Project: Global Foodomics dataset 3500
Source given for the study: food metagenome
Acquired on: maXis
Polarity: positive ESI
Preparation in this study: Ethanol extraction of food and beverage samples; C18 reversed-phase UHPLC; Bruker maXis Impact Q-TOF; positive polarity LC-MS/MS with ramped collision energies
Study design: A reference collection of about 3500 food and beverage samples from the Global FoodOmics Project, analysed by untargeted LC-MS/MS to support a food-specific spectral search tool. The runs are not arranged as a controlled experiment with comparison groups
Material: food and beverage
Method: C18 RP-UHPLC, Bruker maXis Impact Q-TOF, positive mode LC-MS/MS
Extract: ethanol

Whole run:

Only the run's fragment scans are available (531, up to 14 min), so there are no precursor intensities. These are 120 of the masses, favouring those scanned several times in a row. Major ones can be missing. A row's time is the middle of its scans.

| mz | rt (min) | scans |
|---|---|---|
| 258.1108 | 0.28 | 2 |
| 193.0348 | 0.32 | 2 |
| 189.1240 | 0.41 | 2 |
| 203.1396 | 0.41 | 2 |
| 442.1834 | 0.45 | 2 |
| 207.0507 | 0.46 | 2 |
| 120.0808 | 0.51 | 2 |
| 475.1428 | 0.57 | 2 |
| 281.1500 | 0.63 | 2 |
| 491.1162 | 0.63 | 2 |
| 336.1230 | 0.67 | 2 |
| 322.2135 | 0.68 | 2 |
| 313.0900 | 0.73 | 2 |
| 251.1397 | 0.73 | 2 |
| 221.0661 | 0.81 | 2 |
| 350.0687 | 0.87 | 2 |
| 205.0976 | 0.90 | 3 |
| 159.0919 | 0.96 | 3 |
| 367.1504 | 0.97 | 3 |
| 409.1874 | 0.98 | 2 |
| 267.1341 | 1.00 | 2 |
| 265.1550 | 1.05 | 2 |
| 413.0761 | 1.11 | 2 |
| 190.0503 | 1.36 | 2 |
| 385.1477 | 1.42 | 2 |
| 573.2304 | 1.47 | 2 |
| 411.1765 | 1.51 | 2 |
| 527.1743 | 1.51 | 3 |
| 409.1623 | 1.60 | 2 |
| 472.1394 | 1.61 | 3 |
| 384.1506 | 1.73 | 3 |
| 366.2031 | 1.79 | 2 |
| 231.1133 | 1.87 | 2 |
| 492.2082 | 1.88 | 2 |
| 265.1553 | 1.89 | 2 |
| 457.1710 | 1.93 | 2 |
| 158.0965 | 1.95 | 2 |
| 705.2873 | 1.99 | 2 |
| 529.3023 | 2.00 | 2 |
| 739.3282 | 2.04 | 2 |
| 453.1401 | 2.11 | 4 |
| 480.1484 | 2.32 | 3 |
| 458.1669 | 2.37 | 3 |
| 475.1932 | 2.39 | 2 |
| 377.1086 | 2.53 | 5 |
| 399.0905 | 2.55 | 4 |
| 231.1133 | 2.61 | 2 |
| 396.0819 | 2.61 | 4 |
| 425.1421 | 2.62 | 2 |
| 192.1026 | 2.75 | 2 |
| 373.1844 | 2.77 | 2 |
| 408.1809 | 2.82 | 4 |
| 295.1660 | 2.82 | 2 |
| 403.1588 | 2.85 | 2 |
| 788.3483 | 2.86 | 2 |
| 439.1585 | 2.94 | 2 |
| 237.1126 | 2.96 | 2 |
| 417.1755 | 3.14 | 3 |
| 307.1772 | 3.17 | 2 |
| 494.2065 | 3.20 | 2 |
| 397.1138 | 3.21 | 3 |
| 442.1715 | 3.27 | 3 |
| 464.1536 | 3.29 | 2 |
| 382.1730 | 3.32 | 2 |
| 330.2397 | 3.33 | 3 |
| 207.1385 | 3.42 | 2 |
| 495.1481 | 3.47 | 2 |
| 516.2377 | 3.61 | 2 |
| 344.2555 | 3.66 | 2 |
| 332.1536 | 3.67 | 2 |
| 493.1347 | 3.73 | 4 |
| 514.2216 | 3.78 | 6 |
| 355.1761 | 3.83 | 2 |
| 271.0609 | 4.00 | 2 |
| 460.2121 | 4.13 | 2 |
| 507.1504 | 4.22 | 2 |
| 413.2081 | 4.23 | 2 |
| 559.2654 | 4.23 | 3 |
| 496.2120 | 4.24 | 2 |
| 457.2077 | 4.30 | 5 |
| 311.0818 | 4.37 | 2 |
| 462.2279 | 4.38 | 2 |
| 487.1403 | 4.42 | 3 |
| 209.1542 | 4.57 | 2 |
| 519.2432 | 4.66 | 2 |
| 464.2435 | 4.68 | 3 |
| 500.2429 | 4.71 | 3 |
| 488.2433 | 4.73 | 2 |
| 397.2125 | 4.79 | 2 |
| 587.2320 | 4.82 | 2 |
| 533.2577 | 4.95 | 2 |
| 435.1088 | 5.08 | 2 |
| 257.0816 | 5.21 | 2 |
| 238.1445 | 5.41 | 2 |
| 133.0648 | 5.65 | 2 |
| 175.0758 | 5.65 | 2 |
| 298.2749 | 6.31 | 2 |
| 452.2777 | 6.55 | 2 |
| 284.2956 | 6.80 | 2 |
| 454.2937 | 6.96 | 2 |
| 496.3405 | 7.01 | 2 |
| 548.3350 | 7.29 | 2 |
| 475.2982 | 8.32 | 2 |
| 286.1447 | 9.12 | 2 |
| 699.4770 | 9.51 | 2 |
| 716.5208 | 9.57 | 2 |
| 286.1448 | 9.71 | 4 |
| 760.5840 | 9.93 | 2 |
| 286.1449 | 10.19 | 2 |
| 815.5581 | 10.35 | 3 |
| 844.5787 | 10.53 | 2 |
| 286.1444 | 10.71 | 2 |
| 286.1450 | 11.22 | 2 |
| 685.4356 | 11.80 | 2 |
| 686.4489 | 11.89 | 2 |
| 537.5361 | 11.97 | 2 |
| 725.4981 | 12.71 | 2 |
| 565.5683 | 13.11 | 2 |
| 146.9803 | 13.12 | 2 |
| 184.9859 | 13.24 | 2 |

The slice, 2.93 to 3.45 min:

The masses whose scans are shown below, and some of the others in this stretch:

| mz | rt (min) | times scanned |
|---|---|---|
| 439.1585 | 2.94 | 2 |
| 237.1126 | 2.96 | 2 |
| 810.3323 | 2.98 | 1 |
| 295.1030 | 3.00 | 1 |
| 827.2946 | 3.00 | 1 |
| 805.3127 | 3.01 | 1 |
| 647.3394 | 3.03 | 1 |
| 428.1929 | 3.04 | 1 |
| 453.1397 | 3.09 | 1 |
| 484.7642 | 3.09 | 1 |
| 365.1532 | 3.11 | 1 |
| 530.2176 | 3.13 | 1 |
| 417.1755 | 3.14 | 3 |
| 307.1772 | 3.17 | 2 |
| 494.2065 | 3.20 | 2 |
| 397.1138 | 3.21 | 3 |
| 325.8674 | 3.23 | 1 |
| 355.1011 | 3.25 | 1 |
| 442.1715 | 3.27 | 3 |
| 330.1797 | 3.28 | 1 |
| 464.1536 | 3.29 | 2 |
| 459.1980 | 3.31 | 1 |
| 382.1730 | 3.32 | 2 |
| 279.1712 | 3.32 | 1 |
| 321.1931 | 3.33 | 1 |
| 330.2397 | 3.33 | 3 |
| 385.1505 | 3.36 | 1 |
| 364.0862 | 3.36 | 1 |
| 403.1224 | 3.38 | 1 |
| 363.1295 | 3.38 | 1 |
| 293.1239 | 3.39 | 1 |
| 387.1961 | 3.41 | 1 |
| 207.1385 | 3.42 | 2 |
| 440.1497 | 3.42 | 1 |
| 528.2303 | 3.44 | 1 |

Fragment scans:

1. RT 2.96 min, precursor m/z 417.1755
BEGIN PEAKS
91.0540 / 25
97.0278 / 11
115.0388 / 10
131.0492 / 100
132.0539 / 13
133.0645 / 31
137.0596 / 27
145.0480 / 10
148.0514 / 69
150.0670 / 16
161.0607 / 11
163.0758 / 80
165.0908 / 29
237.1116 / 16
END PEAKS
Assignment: Mass differences fit C6H12O6 to 237.1116. Ion C19H29O10+, likely [M+H]+ of C19H28O10; structure open. Confidence 0.88.
Ranked candidates for C19H28O10 [M+H]+: COc1cc(C=CCO)ccc1OC(CO)COC1OC(CO)C(O)C(O)C1O 0.36; COc1cc(C=CCOC(CO)COC2OC(CO)C(O)C(O)C2O)ccc1O 0.09; COc1cc(C=CCOCC(O)COC2OC(CO)C(O)C(O)C2O)ccc1O 0.04; none of these 0.51

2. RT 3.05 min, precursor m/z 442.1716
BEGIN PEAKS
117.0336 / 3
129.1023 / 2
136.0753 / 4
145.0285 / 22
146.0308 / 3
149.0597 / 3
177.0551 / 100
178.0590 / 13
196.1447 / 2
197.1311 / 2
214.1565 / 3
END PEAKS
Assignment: Peaks explained: 177.0551 C10H9O3+, 145.0285 C9H5O2+. Ion formula probably C20H28NO10+. Confidence 0.87.

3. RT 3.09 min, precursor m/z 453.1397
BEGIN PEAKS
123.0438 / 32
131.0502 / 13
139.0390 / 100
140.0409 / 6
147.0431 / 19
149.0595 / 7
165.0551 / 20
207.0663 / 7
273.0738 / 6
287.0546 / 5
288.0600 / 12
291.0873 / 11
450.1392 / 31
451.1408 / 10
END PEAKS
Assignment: Mass differences fit C6H10O5 to 291.0873. Peaks explained: 165.0551 C9H9O3+, 139.0390 C7H7O3+, 123.0438 C7H7O2+. Tentatively Catechin 7-O-glucopyranoside, OCC1OC(Oc2cc(O)c3c(c2)OC(c2ccc(O)c(O)c2)C(O)C3)C(O)C(O)C1O or a related isomer (C21H24O11, [M+H]+). Confidence 0.52.
Ranked candidates for C21H24O11 [M+H]+: Catechin 7-O-glucopyranoside, OCC1OC(Oc2cc(O)c3c(c2)OC(c2ccc(O)c(O)c2)C(O)C3)C(O)C(O)C1O 0.33; Catechin-5-O-glucoside, OCC1OC(Oc2cc(O)cc3c2CC(O)C(c2ccc(O)c(O)c2)O3)C(O)C(O)C1O 0.17; Catechin 4'-O-glucopyranoside, OCC1OC(Oc2ccc(C3Oc4cc(O)cc(O)c4CC3O)cc2O)C(O)C(O)C1O 0.07; Catechin 3'-glucoside, OCC1OC(Oc2cc(C3Oc4cc(O)cc(O)c4CC3O)ccc2O)C(O)C(O)C1O 0.05; none of these 0.38

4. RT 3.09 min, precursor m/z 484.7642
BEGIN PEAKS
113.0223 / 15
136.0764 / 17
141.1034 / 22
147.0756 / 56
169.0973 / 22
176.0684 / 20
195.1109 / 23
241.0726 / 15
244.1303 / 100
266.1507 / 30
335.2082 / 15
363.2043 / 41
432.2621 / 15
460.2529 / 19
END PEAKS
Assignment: Small ions: 169.0973 C8H13N2O2+, 136.0764 C8H10NO+.

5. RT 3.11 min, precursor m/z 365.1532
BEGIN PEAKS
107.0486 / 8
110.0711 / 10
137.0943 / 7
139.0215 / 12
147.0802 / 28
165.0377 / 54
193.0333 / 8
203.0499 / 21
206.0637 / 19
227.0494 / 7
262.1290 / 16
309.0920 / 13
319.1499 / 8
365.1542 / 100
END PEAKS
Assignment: Small ions: 110.0711 C5H8N3+.

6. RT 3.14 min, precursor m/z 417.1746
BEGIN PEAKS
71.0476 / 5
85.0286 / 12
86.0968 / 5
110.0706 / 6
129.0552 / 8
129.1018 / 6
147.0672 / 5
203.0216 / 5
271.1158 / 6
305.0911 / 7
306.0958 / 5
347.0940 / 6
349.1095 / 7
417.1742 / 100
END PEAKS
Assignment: Mass differences fit C6H10O4 to 271.1158. Small ions: 129.0552 C6H9O3+, 110.0706 C5H8N3+, 86.0968 C5H12N+, 85.0286 C4H5O2+.

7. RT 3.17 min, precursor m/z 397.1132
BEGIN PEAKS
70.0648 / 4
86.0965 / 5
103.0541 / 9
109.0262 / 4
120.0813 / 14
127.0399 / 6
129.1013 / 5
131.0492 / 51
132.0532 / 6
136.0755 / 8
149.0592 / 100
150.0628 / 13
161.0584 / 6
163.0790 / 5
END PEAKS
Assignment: Small ions: 120.0813 C8H10N+, 103.0541 C8H7+.

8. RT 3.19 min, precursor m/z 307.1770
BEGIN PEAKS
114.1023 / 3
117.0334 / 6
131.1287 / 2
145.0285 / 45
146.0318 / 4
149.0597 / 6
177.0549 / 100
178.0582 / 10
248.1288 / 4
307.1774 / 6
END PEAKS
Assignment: Marker ions: 177.0549 feruloyl acylium. Neutral formula C15H22N4O3 ([M+H]+); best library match Feruloyl agmatine, SMILES C(=Cc1ccc(O)c(OC)c1)C(=O)NCCCCN=C(N)N.

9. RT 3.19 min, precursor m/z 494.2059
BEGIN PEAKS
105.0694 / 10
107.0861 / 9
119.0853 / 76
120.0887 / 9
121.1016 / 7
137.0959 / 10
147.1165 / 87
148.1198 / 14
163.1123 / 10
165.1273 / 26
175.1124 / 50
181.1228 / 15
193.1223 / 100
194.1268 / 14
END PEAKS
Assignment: Small ions: 163.1123 C11H15O+, 147.1165 C11H15+, 119.0853 C9H11+, 107.0861 C8H11+, 105.0694 C8H9+.

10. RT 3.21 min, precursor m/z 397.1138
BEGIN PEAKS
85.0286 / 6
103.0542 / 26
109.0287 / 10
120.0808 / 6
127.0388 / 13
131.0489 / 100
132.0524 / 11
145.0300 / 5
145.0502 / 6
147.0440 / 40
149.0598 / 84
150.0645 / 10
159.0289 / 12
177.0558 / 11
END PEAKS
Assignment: Fragments: 159.0289 C6H7O5+, 149.0598 C9H9O2+, 147.0440 C9H7O2+, 131.0489 C9H7O+, 127.0388 C6H7O3+, 103.0542 C8H7+. Ion C18H21O10+, likely [M+H]+ of C18H20O10; structure open. Confidence 0.72.
Ranked candidates for C18H20O10 [M+H]+: O=C(O)CC(=O)OCC1OC(OC(=O)C=Cc2ccccc2)C(O)C(O)C1O (in silico) 0.17; none of these 0.83

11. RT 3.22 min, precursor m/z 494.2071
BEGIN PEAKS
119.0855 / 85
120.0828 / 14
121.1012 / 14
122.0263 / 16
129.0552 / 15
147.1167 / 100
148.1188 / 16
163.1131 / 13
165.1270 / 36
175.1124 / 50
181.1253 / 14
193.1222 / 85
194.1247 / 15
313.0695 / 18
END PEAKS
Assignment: Small ions: 147.1167 C11H15+, 129.0552 C6H9O3+, 121.1012 C9H13+, 119.0855 C9H11+.

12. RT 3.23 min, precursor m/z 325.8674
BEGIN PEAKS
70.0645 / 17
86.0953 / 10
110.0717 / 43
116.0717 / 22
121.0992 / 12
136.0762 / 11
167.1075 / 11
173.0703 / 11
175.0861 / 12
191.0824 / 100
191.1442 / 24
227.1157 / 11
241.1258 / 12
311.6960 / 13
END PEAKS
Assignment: Small ions: 70.0645 C4H8N+.

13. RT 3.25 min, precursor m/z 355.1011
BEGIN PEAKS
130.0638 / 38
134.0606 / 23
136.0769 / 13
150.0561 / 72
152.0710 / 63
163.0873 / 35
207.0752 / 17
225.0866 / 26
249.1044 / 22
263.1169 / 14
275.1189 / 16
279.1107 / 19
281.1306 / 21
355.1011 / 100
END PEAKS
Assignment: Small ions: 152.0710 C8H10NO2+.

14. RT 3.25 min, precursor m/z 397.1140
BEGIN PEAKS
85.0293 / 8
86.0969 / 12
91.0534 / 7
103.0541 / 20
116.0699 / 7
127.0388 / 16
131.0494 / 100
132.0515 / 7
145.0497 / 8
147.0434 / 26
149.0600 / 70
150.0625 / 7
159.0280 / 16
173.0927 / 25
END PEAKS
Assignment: Small ions: 103.0541 C8H7+, 86.0969 C5H12N+.

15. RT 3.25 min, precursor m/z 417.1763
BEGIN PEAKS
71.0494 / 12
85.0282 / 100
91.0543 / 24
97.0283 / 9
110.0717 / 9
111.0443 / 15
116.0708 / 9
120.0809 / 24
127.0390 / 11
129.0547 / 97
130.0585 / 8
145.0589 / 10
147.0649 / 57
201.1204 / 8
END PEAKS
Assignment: Small ions: 129.0547 C6H9O3+, 120.0809 C8H10N+, 111.0443 C6H7O2+, 91.0543 C7H7+, 85.0282 C4H5O2+.

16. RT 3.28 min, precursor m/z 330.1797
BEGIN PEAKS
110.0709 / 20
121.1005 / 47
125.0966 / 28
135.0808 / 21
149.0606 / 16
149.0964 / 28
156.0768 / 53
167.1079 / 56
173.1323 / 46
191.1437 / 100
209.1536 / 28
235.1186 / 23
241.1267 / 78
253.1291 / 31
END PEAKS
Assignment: Small ions: 173.1323 C13H17+, 156.0768 C6H10N3O2+, 149.0964 C10H13O+, 135.0808 C9H11O+, 125.0966 C8H13O+.

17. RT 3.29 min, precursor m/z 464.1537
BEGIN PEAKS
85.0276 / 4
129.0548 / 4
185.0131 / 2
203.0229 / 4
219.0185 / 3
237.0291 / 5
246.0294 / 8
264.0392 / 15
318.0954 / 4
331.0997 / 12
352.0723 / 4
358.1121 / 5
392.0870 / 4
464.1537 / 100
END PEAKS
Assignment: Mass differences fit C6H10O4 to 318.0954. Ion C20H27NNaO10+, likely [M+Na]+ of C20H27NO10; structure open. This ion alone may not settle the call. Confidence 0.80.

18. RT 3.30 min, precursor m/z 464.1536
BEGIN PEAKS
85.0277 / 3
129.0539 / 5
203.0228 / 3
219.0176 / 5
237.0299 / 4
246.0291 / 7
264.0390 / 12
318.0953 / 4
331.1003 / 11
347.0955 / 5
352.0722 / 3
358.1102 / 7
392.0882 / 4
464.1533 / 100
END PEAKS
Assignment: Mass differences fit C6H10O4 to 318.0953. Ion C20H27NNaO10+, likely [M+Na]+ of C20H27NO10; structure open. This ion alone may not settle the call. Confidence 0.77.

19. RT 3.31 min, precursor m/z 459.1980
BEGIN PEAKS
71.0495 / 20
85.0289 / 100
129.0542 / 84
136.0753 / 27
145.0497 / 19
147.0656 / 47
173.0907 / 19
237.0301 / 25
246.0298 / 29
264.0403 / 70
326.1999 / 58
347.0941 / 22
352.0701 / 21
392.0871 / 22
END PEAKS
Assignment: Comes out with scan 17, and together they fit one molecule, C20H27NO10, as [M+Na]+ there and [M+NH4]+ here. So this ion is probably C20H31N2O10+.
Ranked candidates for C20H27NO10 [M+NH4]+: N#CC(OC1OC(COC2CC(O)C(O)C(CO)O2)C(O)C(O)C1O)c1ccccc1 0.15; Mandelonitrile rutinoside, CC1OC(OCC2OC(OC(C#N)c3ccccc3)C(O)C(O)C2O)C(O)C(O)C1O 0.07; none of these 0.78

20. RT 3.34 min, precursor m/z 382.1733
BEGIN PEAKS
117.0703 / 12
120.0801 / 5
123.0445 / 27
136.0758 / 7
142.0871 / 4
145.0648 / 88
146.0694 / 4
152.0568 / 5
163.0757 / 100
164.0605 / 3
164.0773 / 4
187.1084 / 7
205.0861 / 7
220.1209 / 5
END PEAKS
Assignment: Ion C16H24N5O6+, likely [M+H]+ of C16H23N5O6; structure open. This scan alone may not settle the call. Confidence 0.83.

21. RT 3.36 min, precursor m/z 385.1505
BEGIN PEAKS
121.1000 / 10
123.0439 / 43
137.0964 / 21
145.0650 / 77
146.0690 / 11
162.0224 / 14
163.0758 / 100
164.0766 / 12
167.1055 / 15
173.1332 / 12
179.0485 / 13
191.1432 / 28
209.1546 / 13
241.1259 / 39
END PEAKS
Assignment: Peaks explained: 191.1432 C13H19O+, 163.0758 C10H11O2+, 145.0650 C10H9O+, 123.0439 C7H7O2+. Ion C18H25O9+, likely [M+H]+ of C18H24O9; structure open. Confidence 0.74.

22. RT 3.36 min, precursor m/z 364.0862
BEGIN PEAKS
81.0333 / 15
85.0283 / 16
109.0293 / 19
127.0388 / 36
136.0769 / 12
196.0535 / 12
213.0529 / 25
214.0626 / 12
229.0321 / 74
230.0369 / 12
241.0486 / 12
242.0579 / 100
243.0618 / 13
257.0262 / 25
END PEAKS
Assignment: Assigned product ions: 257.0262 C14H9O3S+, 229.0321 C13H9O2S+, 127.0388 C6H7O3+. Ion formula probably C17H18NO6S+. Confidence 0.54.

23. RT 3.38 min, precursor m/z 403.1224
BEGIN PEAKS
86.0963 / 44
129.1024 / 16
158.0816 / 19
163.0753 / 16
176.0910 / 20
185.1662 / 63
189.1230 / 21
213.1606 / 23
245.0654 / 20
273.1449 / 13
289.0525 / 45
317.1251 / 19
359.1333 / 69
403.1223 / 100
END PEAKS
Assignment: Small ions: 158.0816 C7H12NO3+, 129.1024 C6H13N2O+, 86.0963 C5H12N+.

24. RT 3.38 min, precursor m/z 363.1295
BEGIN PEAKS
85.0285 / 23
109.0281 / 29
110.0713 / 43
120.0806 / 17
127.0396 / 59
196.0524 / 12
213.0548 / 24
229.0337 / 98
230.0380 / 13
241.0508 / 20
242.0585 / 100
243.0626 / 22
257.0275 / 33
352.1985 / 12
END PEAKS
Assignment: Small ions: 127.0396 C6H7O3+, 120.0806 C8H10N+, 110.0713 C5H8N3+, 85.0285 C4H5O2+.

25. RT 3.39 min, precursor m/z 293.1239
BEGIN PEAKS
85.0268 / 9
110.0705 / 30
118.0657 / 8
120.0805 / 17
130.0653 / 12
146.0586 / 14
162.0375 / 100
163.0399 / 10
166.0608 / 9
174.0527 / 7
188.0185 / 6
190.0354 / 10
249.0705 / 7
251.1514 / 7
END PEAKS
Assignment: Small ions: 130.0653 C9H8N+, 120.0805 C8H10N+, 118.0657 C8H8N+.

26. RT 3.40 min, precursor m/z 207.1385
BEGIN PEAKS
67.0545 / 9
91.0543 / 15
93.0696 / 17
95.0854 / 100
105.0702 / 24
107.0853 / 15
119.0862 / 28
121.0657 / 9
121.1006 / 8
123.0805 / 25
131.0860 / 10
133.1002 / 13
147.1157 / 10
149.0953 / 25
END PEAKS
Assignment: Peaks explained: 119.0862 C9H11+, 95.0854 C7H11+. Ion C13H19O2+, likely [M+H]+ of C13H18O2; structure open. Confidence 0.81.
Ranked candidates for C13H18O2 [M+H]+: 4-Oxo-b-ionone, CC(=O)C=CC1=C(C)C(=O)CCC1(C)C 0.06; 3,5,5-trimethyl-4-[(E)-3-oxobut-1-enyl]cyclohex-3-en-1-one, CC(=O)C=CC1=C(C)CC(=O)CC1(C)C 0.04; none of these 0.90

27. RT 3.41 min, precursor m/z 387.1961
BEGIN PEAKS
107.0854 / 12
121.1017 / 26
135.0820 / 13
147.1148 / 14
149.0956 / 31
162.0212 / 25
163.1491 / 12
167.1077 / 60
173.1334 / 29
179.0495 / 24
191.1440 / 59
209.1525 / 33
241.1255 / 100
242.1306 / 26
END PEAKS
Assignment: Small ions: 121.1017 C9H13+, 107.0854 C8H11+.

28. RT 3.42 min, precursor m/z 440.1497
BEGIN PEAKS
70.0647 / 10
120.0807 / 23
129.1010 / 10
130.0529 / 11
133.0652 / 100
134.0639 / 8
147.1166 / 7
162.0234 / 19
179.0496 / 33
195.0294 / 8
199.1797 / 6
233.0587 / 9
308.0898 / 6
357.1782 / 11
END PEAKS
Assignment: Assigned product ions: 179.0496 C13H7O+, 133.0652 C9H9O+, 120.0807 C8H10N+, 70.0647 C4H8N+. Ion C19H26N3O7S+, likely [M+H]+ of C19H25N3O7S; structure open. Confidence 0.82.
Ranked candidates for C19H25N3O7S [M+H]+: NC(CCC(=O)NC(CSCC=Cc1ccc(O)cc1)C(=O)NCC(=O)O)C(=O)O 0.22; O=C(O)CNC(=O)C(CS)NC(=O)CCC(NCC=Cc1ccc(O)cc1)C(=O)O (in silico) 0.14; NC(CCC(=O)NC(CSC(CC=O)c1ccccc1)C(=O)NCC(=O)O)C(=O)O 0.04; none of these 0.60

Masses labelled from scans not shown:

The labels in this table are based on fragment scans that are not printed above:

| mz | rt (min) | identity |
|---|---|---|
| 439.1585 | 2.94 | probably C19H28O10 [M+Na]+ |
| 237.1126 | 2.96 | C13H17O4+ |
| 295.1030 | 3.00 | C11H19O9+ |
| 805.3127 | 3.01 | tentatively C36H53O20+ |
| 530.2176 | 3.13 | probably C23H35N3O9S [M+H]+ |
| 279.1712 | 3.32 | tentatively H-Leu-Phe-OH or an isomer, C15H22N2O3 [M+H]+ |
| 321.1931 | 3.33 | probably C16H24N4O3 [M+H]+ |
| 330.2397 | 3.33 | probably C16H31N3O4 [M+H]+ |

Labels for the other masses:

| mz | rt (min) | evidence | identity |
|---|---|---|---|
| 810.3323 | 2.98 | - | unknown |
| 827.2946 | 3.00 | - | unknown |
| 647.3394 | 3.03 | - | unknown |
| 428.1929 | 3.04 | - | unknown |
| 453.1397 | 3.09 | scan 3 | tentatively Catechin 7-O-glucopyranoside or an isomer, C21H24O11 [M+H]+ |
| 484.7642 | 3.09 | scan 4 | unknown |
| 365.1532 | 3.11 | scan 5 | unknown |
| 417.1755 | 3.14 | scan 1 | probably C19H28O10 [M+H]+ |
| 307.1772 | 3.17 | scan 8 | putatively Feruloyl agmatine, C15H22N4O3 [M+H]+ |
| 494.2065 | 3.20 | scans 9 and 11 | unknown |
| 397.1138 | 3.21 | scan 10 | probably C18H20O10 [M+H]+ |
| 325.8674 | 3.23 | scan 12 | unknown |
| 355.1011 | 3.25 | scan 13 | unknown |
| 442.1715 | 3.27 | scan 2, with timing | probably [M+H]+ of the molecule that gives 464.1536 (C20H27NO10) |
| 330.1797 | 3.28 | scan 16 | unknown |
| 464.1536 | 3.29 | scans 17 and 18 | probably C20H27NO10 [M+Na]+ |
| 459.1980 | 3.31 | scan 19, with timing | probably [M+NH4]+ of the molecule that gives 464.1536 (C20H27NO10) |
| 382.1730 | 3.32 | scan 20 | probably C16H23N5O6 [M+H]+ |
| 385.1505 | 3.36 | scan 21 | probably C18H24O9 [M+H]+ |
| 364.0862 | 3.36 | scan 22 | tentatively C17H18NO6S+ |
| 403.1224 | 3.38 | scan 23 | unknown |
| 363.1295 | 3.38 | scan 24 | unknown |
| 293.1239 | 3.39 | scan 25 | unknown |
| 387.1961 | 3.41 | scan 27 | unknown |
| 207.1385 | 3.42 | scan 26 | probably C13H18O2 [M+H]+ |
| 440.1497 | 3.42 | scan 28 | probably C19H25N3O7S [M+H]+ |
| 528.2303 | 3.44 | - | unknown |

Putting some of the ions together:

- At 3.29 min, 3 masses probably come from one molecule, C20H27NO10: 464.1536 [M+Na]+, 442.1715 [M+H]+ and 459.1980 [M+NH4]+.